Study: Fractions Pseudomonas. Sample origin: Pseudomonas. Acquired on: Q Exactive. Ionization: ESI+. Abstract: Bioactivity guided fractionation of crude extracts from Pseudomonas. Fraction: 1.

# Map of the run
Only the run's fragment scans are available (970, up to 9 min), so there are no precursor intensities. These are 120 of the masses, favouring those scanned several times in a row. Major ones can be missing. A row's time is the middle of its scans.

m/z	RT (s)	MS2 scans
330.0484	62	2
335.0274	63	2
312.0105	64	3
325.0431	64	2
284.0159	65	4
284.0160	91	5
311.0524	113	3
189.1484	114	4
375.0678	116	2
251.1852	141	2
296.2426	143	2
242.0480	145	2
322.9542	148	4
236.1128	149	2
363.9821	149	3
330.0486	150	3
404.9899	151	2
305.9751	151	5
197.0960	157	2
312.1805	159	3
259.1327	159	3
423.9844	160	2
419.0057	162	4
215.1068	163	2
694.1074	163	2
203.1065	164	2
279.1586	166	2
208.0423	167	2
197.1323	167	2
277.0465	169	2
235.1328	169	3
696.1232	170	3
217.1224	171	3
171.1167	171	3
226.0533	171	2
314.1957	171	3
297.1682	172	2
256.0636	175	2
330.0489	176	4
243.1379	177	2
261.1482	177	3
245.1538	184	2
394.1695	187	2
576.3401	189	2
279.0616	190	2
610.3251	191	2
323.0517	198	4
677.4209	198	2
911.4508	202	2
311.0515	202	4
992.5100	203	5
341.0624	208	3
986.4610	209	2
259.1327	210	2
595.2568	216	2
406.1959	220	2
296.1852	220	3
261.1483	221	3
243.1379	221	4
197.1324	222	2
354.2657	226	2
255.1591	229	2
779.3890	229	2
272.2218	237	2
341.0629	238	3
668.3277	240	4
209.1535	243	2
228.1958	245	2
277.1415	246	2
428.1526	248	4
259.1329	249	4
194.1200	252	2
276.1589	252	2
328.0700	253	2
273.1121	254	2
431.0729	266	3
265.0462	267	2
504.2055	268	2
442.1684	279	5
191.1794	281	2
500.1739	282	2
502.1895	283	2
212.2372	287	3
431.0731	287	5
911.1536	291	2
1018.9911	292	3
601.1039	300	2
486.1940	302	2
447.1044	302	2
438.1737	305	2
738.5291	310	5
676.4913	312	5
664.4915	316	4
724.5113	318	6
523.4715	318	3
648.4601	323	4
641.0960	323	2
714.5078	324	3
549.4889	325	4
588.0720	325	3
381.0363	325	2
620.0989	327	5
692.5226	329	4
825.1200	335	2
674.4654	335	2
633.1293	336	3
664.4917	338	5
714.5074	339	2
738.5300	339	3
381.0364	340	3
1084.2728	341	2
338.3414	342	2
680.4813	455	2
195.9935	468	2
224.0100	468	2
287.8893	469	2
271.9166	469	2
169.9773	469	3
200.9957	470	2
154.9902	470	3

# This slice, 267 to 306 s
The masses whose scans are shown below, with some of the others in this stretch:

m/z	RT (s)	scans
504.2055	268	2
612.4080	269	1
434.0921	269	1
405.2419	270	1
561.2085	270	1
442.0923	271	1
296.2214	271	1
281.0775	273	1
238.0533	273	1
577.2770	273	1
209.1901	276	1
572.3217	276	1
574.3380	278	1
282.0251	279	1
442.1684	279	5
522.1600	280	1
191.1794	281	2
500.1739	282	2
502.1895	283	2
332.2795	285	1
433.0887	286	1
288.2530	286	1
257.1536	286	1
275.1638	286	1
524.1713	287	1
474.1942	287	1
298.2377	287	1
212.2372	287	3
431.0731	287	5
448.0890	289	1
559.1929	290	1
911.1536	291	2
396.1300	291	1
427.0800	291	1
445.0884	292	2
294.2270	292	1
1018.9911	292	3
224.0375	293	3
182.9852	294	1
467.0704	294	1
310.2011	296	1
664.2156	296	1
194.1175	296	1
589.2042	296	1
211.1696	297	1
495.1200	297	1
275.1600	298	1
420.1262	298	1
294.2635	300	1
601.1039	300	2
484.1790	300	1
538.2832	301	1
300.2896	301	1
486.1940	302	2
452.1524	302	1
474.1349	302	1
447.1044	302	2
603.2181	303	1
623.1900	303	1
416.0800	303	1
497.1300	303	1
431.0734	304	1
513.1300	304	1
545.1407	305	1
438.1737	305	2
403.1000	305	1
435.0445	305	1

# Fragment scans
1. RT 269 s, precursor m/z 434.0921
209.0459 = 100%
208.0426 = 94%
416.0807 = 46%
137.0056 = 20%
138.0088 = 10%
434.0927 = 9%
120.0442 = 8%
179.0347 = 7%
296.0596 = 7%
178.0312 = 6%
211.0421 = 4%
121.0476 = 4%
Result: Ion C20H21N2O5S2+, likely [M+H]+ of C20H20N2O5S2; structure open. The selected precursor is its M+1 isotope peak.

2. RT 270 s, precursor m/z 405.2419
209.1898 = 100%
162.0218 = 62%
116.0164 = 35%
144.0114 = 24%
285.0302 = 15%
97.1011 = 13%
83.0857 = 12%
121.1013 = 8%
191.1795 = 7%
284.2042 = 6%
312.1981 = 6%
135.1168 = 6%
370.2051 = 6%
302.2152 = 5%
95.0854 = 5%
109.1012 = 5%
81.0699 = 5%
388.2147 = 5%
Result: Ion formula probably C19H37N2O5S+. Class: Carboxylic acids and derivatives.
Annotated peaks:
- 81.0699: C6H9+
- 83.0857: C6H11+
- 95.0854: C7H11+
- 97.1011: C7H13+
- 109.1012: C8H13+
- 116.0164: C4H6NOS+
- 121.1013: C9H13+
- 135.1168: C10H15+
- 144.0114: C5H6NO2S+
- 162.0218: C5H8NO3S+
- 191.1795: C14H23+
- 209.1898: C14H25O+ loss of C5H12N2O4S
- 284.2042: C16H30NOS+ loss of C3H7NO4
- 302.2152: C16H32NO2S+ loss of C3H5NO3
- 312.1981: C17H30NO2S+ loss of C2H7NO3
- 370.2051: C19H32NO4S+ loss of H2O + NH3
- 388.2147: C19H34NO5S+ loss of NH3
Structure candidates for C19H36N2O5S [M+H]+, most likely first:
- CCCCCCCCCCCC(O)CC(=O)NC(CS)C(=O)NCC(=O)O (in silico) (16%)
- none of these (84%)

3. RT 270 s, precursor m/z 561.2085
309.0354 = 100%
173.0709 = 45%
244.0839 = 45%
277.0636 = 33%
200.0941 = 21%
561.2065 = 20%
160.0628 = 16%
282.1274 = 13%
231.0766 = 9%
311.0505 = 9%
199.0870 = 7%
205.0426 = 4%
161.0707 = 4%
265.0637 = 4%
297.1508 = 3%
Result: Formula candidates: C27H33N2O11+, score 0.28.

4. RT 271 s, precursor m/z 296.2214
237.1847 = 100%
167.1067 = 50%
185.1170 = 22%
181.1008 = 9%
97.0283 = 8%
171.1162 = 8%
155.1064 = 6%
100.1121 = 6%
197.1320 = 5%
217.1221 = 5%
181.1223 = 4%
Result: The ion is C17H30NO3+.
Annotated peaks:
- 97.0283: C5H5O2+ loss of C12H25NO
- 100.1121: C6H14N+ loss of C11H16O3
- 155.1064: C9H15O2+ loss of C8H15NO
- 167.1067: C10H15O2+ loss of C7H15NO
- 185.1170: C10H17O3+ loss of C7H13N
- 197.1320: C15H17+
- 237.1847: C15H25O2+ loss of C2H5NO

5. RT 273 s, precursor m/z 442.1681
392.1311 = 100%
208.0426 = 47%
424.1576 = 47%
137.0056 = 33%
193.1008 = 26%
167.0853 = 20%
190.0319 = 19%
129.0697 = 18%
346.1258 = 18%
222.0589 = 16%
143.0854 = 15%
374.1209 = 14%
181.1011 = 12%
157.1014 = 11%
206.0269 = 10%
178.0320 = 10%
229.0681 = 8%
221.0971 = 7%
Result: Ion C24H28NO5S+, likely [M+H]+ of C24H27NO5S; structure open.
Annotated peaks:
- 129.0697: C10H9+
- 137.0056: C7H5OS+
- 143.0854: C11H11+
- 157.1014: C12H13+
- 167.0853: C13H11+
- 178.0320: C9H8NOS+
- 181.1011: C14H13+
- 190.0319: C10H8NOS+
- 193.1008: C15H13+
- 206.0269: C10H8NO2S+
- 208.0426: C10H10NO2S+
- 222.0589: C11H12NO2S+
- 229.0681: C14H13OS+
- 346.1258: C22H20NOS+
- 374.1209: C23H20NO2S+
- 392.1311: C23H22NO3S+
- 424.1576: C24H26NO4S+ loss of H2O

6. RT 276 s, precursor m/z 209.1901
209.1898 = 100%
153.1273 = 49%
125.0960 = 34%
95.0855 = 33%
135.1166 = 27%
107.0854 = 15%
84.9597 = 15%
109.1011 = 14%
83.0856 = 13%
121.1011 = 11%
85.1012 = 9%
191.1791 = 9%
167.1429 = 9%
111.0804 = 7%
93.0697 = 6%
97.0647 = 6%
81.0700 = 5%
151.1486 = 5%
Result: The ion is C14H25O+.
Annotated peaks:
- 81.0700: C6H9+ loss of C8H16O
- 83.0856: C6H11+ loss of C8H14O
- 85.1012: C6H13+ loss of C8H12O
- 93.0697: C7H9+ loss of C7H16O
- 95.0855: C7H11+ loss of C7H14O
- 97.0647: C6H9O+ loss of C8H16
- 107.0854: C8H11+ loss of C6H14O
- 109.1011: C8H13+ loss of C6H12O
- 111.0804: C7H11O+ loss of C7H14
- 121.1011: C9H13+ loss of C5H12O
- 125.0960: C8H13O+ loss of C6H12
- 135.1166: C10H15+ loss of C4H10O
- 151.1486: C11H19+ loss of C3H6O
- 153.1273: C10H17O+ loss of C4H8
- 167.1429: C11H19O+ loss of C3H6
- 191.1791: C14H23+ loss of H2O
- 209.1898: precursor

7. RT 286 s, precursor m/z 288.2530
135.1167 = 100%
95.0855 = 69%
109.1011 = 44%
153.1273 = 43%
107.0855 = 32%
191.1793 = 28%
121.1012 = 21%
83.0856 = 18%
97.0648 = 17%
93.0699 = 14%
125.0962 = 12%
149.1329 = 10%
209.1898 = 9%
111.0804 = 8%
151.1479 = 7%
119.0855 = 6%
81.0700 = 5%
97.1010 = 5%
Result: The ion is C16H34NO3+.
Annotated peaks:
- 81.0700: C6H9+
- 83.0856: C6H11+
- 93.0699: C7H9+
- 95.0855: C7H11+
- 97.0648: C6H9O+
- 97.1010: C7H13+ loss of C9H21NO3
- 107.0855: C8H11+
- 109.1011: C8H13+
- 111.0804: C7H11O+
- 119.0855: C9H11+
- 121.1012: C9H13+
- 125.0962: C8H13O+
- 135.1167: C10H15+
- 149.1329: C11H17+
- 151.1479: C11H19+
- 153.1273: C10H17O+
- 191.1793: C14H23+
- 209.1898: C14H25O+

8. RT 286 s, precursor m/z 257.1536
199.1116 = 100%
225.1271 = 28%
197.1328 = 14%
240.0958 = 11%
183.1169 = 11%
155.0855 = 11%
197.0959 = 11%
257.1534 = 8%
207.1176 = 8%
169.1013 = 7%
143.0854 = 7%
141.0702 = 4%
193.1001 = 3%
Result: The ion is C17H21O2+.
Annotated peaks:
- 141.0702: C11H9+ loss of C6H12O2
- 143.0854: C11H11+ loss of C6H10O2
- 155.0855: C12H11+ loss of C5H10O2
- 169.1013: C13H13+ loss of C4H8O2
- 183.1169: C14H15+ loss of C3H6O2
- 197.0959: C14H13O+ loss of C3H8O
- 197.1328: C15H17+ loss of C2H4O2
- 199.1116: C14H15O+ loss of C3H6O
- 207.1176: C16H15+
- 225.1271: C16H17O+ loss of CH4O
- 257.1534: precursor

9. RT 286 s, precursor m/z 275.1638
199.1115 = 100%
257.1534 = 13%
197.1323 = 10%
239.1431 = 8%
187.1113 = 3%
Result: The ion is C17H23O3+.
Annotated peaks:
- 197.1323: C15H17+ loss of C2H6O3
- 199.1115: C14H15O+ loss of C3H8O2
- 239.1431: C17H19O+ loss of 2 H2O
- 257.1534: C17H21O2+ loss of H2O

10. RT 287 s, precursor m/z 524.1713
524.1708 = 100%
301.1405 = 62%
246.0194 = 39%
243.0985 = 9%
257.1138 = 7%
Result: Formula candidates: C26H31NNaO7S+, score 0.33; C19H30N3O14+, score 0.30.

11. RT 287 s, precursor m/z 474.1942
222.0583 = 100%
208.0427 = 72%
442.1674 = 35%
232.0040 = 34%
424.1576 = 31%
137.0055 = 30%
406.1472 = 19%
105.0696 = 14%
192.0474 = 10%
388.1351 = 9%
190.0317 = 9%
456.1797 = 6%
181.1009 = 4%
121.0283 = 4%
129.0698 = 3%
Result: Losses from the precursor: CH4O to 442.1674. Formula candidates: C25H32NO6S+, score 0.81. If right, neutral C25H31NO6S, [M+H]+. If C25H32NO6S+: peaks explained: 442.1674 C24H28NO5S+, 424.1576 C24H26NO4S+, 406.1472 C24H24NO3S+, 388.1351 C24H22NO2S+, 222.0583 C11H12NO2S+, 208.0427 C10H10NO2S+, 192.0474 C10H10NOS+, 190.0317 C10H8NOS+, 137.0055 C7H5OS+, 105.0696 C8H9+.

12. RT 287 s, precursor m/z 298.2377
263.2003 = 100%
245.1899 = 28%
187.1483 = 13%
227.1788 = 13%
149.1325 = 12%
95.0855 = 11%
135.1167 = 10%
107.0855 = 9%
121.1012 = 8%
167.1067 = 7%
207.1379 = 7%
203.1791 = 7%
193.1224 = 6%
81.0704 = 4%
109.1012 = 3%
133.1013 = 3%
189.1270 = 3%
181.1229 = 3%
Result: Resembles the [M+NH4]+ spectrum of Oxandrolone (CC12COC(=O)CC1CCC1C2CCC2(C)C1CCC2(C)O, m/z 324.2533); the precursor differs by -C2H2. That gives C17H28O3 ([M+NH4]+). The formula is firmer than the structure.
Annotated peaks:
- 81.0704: C6H9+
- 95.0855: C7H11+
- 107.0855: C8H11+ loss of C9H21NO3
- 109.1012: C8H13+ loss of C9H19NO3
- 121.1012: C9H13+ loss of C8H19NO3
- 133.1013: C10H13+
- 135.1167: C10H15+ loss of C7H17NO3
- 149.1325: C11H17+ loss of C6H15NO3
- 203.1791: C15H23+
- 227.1788: C17H23+
- 245.1899: C17H25O+ loss of 2 H2O + NH3
- 263.2003: C17H27O2+ loss of H2O + NH3

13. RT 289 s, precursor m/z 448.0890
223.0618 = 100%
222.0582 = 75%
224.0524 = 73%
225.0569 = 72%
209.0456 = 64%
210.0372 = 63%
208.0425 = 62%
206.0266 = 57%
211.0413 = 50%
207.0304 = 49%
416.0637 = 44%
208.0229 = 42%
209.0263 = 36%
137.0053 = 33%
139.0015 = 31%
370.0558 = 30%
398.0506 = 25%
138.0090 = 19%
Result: Ion C21H22NO6S2+, likely [M+H]+ of C21H21NO6S2; structure open.
Annotated peaks:
- 137.0053: C7H5OS+
- 206.0266: C10H8NO2S+
- 207.0304: C11H11S2+
- 208.0425: C10H10NO2S+
- 209.0263: C10H9O3S+
- 209.0456: C11H13S2+
- 210.0372: C13H8NS+
- 222.0582: C11H12NO2S+
- 223.0618: C12H15S2+
- 224.0524: C14H10NS+
- 370.0558: C19H16NO3S2+ loss of C2H6O3
- 398.0506: C20H16NO4S2+
- 416.0637: C20H18NO5S2+ loss of CH4O

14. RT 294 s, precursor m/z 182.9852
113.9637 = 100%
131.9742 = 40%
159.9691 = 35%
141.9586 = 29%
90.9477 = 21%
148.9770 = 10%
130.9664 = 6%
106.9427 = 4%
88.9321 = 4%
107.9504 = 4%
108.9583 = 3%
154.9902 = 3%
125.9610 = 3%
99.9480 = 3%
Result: Reads as inorganic or metal-containing ion.

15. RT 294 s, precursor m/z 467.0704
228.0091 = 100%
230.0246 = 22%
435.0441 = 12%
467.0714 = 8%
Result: Ion formula probably C21H20N2NaO5S2+. This ion alone may not settle the call.
Annotated peaks:
- 228.0091: C10H7NNaO2S+
- 435.0441: C20H16N2NaO4S2+ loss of CH4O
- 467.0714: precursor

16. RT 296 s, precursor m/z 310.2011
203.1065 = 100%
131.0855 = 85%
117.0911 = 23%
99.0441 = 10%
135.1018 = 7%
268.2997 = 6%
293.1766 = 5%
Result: Ion C17H28NO4+, likely [M+NH4]+ of C17H24O4; structure open.
Annotated peaks:
- 99.0441: C5H7O2+
- 117.0911: C6H13O2+ loss of C11H15NO2
- 131.0855: C10H11+ loss of C7H17NO4
- 135.1018: C6H15O3+ loss of C11H13NO

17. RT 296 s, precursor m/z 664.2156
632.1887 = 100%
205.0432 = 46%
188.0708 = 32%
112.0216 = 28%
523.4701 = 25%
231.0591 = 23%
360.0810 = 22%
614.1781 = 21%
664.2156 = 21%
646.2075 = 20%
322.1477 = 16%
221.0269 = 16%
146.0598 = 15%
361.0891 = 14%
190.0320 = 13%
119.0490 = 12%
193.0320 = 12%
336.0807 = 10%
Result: Ion C29H33F3N7O6S+; neutral C29H32F3N7O6S, RDBE 16; structure open.
Annotated peaks:
- 112.0216: C5H6NS+
- 119.0490: C8H7O+
- 146.0598: C9H8NO+
- 614.1781: C28H27F3N7O4S+
- 632.1887: C28H29F3N7O5S+ loss of CH4O
- 646.2075: C29H31F3N7O5S+ loss of H2O
- 664.2156: precursor

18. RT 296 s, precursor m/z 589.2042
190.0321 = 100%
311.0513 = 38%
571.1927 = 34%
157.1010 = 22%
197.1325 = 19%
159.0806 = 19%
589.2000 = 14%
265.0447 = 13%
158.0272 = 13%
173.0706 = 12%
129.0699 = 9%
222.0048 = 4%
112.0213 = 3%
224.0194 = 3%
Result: Ion formula probably C29H37N2O7S2+. This ion alone may not settle the call.
Annotated peaks:
- 129.0699: C10H9+
- 157.1010: C12H13+
- 158.0272: C6H8NO2S+
- 159.0806: C11H11O+
- 173.0706: C10H9N2O+
- 190.0321: C10H8NOS+
- 197.1325: C15H17+
- 222.0048: C10H8NOS2+
- 265.0447: C11H9N2O6+
- 571.1927: C29H35N2O6S2+ loss of H2O
- 589.2000: precursor

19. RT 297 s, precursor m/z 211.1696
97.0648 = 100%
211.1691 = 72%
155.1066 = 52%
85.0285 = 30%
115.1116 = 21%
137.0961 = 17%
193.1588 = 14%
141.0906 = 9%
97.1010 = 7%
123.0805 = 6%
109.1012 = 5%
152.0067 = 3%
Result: The ion is C13H23O2+.
Annotated peaks:
- 85.0285: C4H5O2+ loss of C9H18
- 97.0648: C6H9O+ loss of C7H14O
- 97.1010: C7H13+ loss of C6H10O2
- 109.1012: C8H13+ loss of C5H10O2
- 115.1116: C7H15O+ loss of C6H8O
- 123.0805: C8H11O+ loss of C5H12O
- 137.0961: C9H13O+ loss of C4H10O
- 141.0906: C8H13O2+ loss of C5H10
- 155.1066: C9H15O2+ loss of C4H8
- 193.1588: C13H21O+ loss of H2O
- 211.1691: precursor

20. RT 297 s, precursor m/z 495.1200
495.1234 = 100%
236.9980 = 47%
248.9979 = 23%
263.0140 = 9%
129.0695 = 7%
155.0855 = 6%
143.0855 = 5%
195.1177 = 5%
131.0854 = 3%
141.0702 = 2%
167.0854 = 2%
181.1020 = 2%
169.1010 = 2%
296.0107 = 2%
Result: By mass alone: 155.0855 C12H11+, 143.0855 C11H11+, 131.0854 C10H11+, 129.0695 C10H9+. Formula candidates: C23H24N2NaO7S+, score 0.18.

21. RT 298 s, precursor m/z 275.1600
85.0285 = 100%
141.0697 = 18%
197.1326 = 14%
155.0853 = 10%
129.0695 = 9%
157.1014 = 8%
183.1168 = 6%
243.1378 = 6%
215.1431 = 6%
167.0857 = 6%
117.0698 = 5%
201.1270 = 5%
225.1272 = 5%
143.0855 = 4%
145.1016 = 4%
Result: Ion formula probably C12H23N2O5+.
Annotated peaks:
- 85.0285: C4H5O2+ loss of C8H18N2O3
- 117.0698: C9H9+
- 129.0695: C10H9+
- 141.0697: C11H9+
- 143.0855: C11H11+

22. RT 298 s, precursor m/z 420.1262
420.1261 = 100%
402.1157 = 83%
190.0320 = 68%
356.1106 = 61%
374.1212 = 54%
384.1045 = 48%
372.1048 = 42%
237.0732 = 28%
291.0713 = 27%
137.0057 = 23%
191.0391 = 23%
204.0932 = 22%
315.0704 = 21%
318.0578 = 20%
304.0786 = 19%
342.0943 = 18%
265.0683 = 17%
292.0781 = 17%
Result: Ion formula probably C24H22NO4S+.
Annotated peaks:
- 137.0057: C7H5OS+
- 190.0320: C10H8NOS+
- 191.0391: C10H9NOS+•
- 204.0932: C16H12+•
- 237.0732: C16H13S+ loss of C8H9NO4
- 265.0683: C17H13OS+ loss of C7H9NO3
- 291.0713: C18H13NOS+•
- 292.0781: C18H14NOS+ loss of C6H8O3
- 304.0786: C19H14NOS+ loss of C5H8O3
- 315.0704: C20H13NOS+•
- 318.0578: C19H12NO2S+ loss of C5H10O2
- 342.0943: C22H16NOS+ loss of C2H6O3
- 356.1106: C23H18NOS+ loss of CH2O2 + H2O
- 372.1048: C23H18NO2S+ loss of CH4O2
- 374.1212: C23H20NO2S+ loss of CH2O2
- 384.1045: C24H18NO2S+ loss of 2 H2O
- 402.1157: C24H20NO3S+ loss of H2O
- 420.1261: precursor

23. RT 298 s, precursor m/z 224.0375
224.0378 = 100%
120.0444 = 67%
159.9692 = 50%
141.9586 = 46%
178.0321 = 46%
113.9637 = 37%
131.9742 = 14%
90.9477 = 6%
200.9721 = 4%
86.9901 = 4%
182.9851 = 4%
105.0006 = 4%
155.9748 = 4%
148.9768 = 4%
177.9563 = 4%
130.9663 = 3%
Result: Tentatively Dihydroaeruginoic acid, O=C(O)C1CSC(c2ccccc2O)=N1 (C10H9NO3S, [M+H]+). Class: Carboxylic acids and derivatives.
Annotated peaks:
- 86.9901: C3H3OS+ loss of C7H7NO2
- 105.0006: C3H5O2S+ loss of C7H5NO
- 113.9637: C3NO2S+ loss of C7H10O
- 120.0444: C7H6NO+ loss of C3H4O2S
- 131.9742: C3H2NO3S+ loss of C7H8
- 141.9586: C4NO3S+ loss of C6H10
- 178.0321: C9H8NOS+ loss of CH2O2
- 224.0378: precursor
Structure candidates for C10H9NO3S [M+H]+, most likely first:
- Dihydroaeruginoic acid, O=C(O)C1CSC(c2ccccc2O)=N1 (66%)
- O=C(O)C1CSC(c2ccc(O)cc2)=N1 (4%)
- O=C(O)C1CN=C(c2cccc(O)c2)S1 (4%)
- O=C(O)C1CN=C(c2ccccc2O)S1 (3%)
- none of these (23%)

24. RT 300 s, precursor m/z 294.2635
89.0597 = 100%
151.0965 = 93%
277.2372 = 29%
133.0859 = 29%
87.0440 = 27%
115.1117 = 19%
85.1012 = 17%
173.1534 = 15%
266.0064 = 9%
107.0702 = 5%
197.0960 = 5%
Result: Ion C15H36NO4+, likely [M+NH4]+ of C15H32O4; structure open. Class: Organooxygen compounds.
Annotated peaks:
- 85.1012: C6H13+
- 87.0440: C4H7O2+
- 107.0702: C4H11O3+ loss of C11H25NO
- 115.1117: C7H15O+
- 151.0965: C6H15O4+ loss of C9H21N
- 277.2372: C15H33O4+ loss of NH3
Structure candidates for C15H32O4 [M+NH4]+, most likely first:
- 2-[2-(2-nonoxyethoxy)ethoxy]ethanol, CCCCCCCCCOCCOCCOCCO (45%)
- 2-[2-[2-(7-methyloctoxy)ethoxy]ethoxy]ethanol, CC(C)CCCCCCOCCOCCOCCO (4%)
- none of these (51%)

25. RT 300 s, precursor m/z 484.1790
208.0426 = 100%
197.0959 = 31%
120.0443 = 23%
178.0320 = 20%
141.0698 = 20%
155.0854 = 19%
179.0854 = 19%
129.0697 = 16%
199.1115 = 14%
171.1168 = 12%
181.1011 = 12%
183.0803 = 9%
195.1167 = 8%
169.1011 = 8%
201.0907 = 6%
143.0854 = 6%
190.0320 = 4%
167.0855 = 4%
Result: Ion formula probably C26H30NO6S+.
Annotated peaks:
- 120.0443: C7H6NO+
- 129.0697: C10H9+
- 141.0698: C11H9+
- 143.0854: C11H11+
- 155.0854: C12H11+
- 169.1011: C13H13+
- 171.1168: C13H15+
- 178.0320: C9H8NOS+
- 179.0854: C14H11+
- 181.1011: C14H13+
- 183.0803: C13H11O+
- 190.0320: C10H8NOS+
- 195.1167: C15H15+
- 197.0959: C14H13O+
- 199.1115: C14H15O+
- 201.0907: C13H13O2+
- 208.0426: C10H10NO2S+

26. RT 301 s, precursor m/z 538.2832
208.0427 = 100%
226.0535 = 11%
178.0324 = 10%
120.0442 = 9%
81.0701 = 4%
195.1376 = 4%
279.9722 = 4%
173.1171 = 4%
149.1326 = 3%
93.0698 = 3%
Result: Formula candidates: C28H44NO7S+, score 0.75. If right, neutral C28H43NO7S, [M+H]+. If C28H44NO7S+: peaks explained: 226.0535 C10H12NO3S+, 208.0427 C10H10NO2S+, 178.0324 C9H8NOS+, 120.0442 C7H6NO+, 81.0701 C6H9+.

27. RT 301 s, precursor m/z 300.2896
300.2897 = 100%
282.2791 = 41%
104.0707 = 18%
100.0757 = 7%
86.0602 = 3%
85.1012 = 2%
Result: A weak lead: SPB 18:1;O2, C18H37NO2, [M+H]+.
Annotated peaks:
- 85.1012: C6H13+
- 86.0602: C4H8NO+
- 100.0757: C5H10NO+
- 104.0707: C4H10NO2+ loss of C14H28
- 282.2791: C18H36NO+ loss of H2O
- 300.2897: precursor

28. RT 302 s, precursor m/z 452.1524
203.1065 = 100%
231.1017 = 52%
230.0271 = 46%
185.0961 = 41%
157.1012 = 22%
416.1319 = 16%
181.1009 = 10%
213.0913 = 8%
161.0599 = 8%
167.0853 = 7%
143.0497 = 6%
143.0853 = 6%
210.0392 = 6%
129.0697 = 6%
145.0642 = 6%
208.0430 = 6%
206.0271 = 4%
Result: Losses from the precursor: 2 H2O to 416.1319. Formula candidates: C25H26NO5S+, score 0.61; C19H27NNaO10+, score 0.25. If right, neutral C25H25NO5S, [M+H]+. If C25H26NO5S+: fragments: 416.1319 C25H22NO3S+, 231.1017 C14H15O3+, 230.0271 C12H8NO2S+, 213.0913 C14H13O2+, 210.0392 C9H8NO5+, 208.0430 C10H10NO2S+, 203.1065 C13H15O2+, 185.0961 C13H13O+, 181.1009 C14H13+, 167.0853 C13H11+, 161.0599 C10H9O2+, 157.1012 C12H13+, 145.0642 C10H9O+, 143.0853 C11H11+, 143.0497 C10H7O+, 129.0697 C10H9+.

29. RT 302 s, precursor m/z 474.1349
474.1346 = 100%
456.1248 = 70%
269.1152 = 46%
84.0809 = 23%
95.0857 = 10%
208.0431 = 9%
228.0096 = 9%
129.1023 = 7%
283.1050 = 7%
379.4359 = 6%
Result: Losses from the precursor: H2O to 456.1248. By mass alone: 129.1023 C6H13N2O+, 95.0857 C7H11+, 84.0809 C5H10N+. Commonly read as 84.0809 (lysine or pipecolate immonium), though other structures fit.

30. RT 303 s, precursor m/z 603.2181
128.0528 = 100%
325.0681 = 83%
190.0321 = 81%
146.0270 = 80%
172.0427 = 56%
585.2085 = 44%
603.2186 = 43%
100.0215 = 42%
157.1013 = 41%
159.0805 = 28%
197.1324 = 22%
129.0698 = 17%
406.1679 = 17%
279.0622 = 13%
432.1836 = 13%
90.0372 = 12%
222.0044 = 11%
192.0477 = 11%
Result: Losses from the precursor: H2O to 585.2085. By mass alone: 157.1013 C12H13+, 129.0698 C10H9+.

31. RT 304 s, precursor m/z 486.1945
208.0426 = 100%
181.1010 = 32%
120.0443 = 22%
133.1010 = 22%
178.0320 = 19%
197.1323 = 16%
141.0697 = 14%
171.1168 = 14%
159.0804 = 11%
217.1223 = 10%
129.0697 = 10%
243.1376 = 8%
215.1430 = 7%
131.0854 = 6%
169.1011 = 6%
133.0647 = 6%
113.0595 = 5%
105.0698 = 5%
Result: Ion formula probably C26H32NO6S+. This ion alone may not settle the call.
Annotated peaks:
- 105.0698: C8H9+
- 113.0595: C6H9O2+
- 120.0443: C7H6NO+
- 129.0697: C10H9+
- 131.0854: C10H11+
- 133.0647: C9H9O+
- 133.1010: C10H13+
- 141.0697: C11H9+
- 159.0804: C11H11O+
- 169.1011: C13H13+
- 171.1168: C13H15+
- 178.0320: C9H8NOS+
- 181.1010: C14H13+
- 197.1323: C15H17+
- 208.0426: C10H10NO2S+
- 215.1430: C15H19O+
- 217.1223: C14H17O2+
- 243.1376: C16H19O2+

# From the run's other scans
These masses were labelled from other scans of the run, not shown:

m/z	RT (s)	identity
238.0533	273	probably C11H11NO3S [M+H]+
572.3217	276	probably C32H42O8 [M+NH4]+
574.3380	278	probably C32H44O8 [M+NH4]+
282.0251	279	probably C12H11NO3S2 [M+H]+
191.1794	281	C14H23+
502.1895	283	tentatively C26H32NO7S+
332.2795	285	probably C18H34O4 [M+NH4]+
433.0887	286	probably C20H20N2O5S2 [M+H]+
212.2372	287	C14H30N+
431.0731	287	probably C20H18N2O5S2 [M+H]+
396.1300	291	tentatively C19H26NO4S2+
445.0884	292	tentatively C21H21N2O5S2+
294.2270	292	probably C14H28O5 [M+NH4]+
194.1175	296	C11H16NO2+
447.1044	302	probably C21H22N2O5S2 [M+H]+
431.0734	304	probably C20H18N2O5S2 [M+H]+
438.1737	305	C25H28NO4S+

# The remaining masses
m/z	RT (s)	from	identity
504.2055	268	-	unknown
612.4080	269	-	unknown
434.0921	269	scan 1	perhaps an isotope peak of C20H21N2O5S2+
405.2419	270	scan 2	tentatively C19H37N2O5S+
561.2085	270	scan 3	unknown
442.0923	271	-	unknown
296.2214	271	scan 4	C17H30NO3+
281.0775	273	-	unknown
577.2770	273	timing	probably [M+Na]+ of the molecule that gives 572.3217 (C32H42O8)
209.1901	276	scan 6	C14H25O+
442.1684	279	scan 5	probably C24H27NO5S [M+H]+
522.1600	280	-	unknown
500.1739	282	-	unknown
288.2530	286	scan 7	C16H34NO3+
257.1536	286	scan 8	C17H21O2+
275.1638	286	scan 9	C17H23O3+
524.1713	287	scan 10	unknown
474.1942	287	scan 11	unknown
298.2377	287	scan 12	probably C17H28O3 [M+NH4]+
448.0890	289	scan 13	probably C21H21NO6S2 [M+H]+
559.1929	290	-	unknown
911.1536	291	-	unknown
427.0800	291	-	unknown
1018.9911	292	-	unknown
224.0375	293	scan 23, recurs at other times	tentatively Dihydroaeruginoic acid, C10H9NO3S [M+H]+ (perhaps background, or a peak's tail)
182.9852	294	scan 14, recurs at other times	probably an inorganic or metal-containing ion (perhaps background, or a peak's tail)
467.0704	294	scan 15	tentatively C21H20N2NaO5S2+
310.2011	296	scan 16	probably C17H24O4 [M+NH4]+
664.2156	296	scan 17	C29H33F3N7O6S+
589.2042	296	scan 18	tentatively C29H37N2O7S2+
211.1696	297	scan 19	C13H23O2+
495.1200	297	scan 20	unknown
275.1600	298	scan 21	tentatively C12H23N2O5+
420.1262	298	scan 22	tentatively C24H22NO4S+
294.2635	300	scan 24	probably C15H32O4 [M+NH4]+
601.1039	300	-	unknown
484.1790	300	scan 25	tentatively C26H30NO6S+
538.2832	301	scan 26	unknown
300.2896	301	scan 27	tentatively SPB 18:1;O2, C18H37NO2 [M+H]+
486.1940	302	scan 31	tentatively C26H32NO6S+
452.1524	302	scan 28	unknown
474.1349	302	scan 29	unknown
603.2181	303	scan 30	unknown
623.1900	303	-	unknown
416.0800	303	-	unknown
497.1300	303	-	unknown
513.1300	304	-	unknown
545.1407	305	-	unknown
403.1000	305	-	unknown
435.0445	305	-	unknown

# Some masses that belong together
- At 276 s, 2 masses probably come from one molecule, C32H42O8: 572.3217 [M+NH4]+ and 577.2770 [M+Na]+.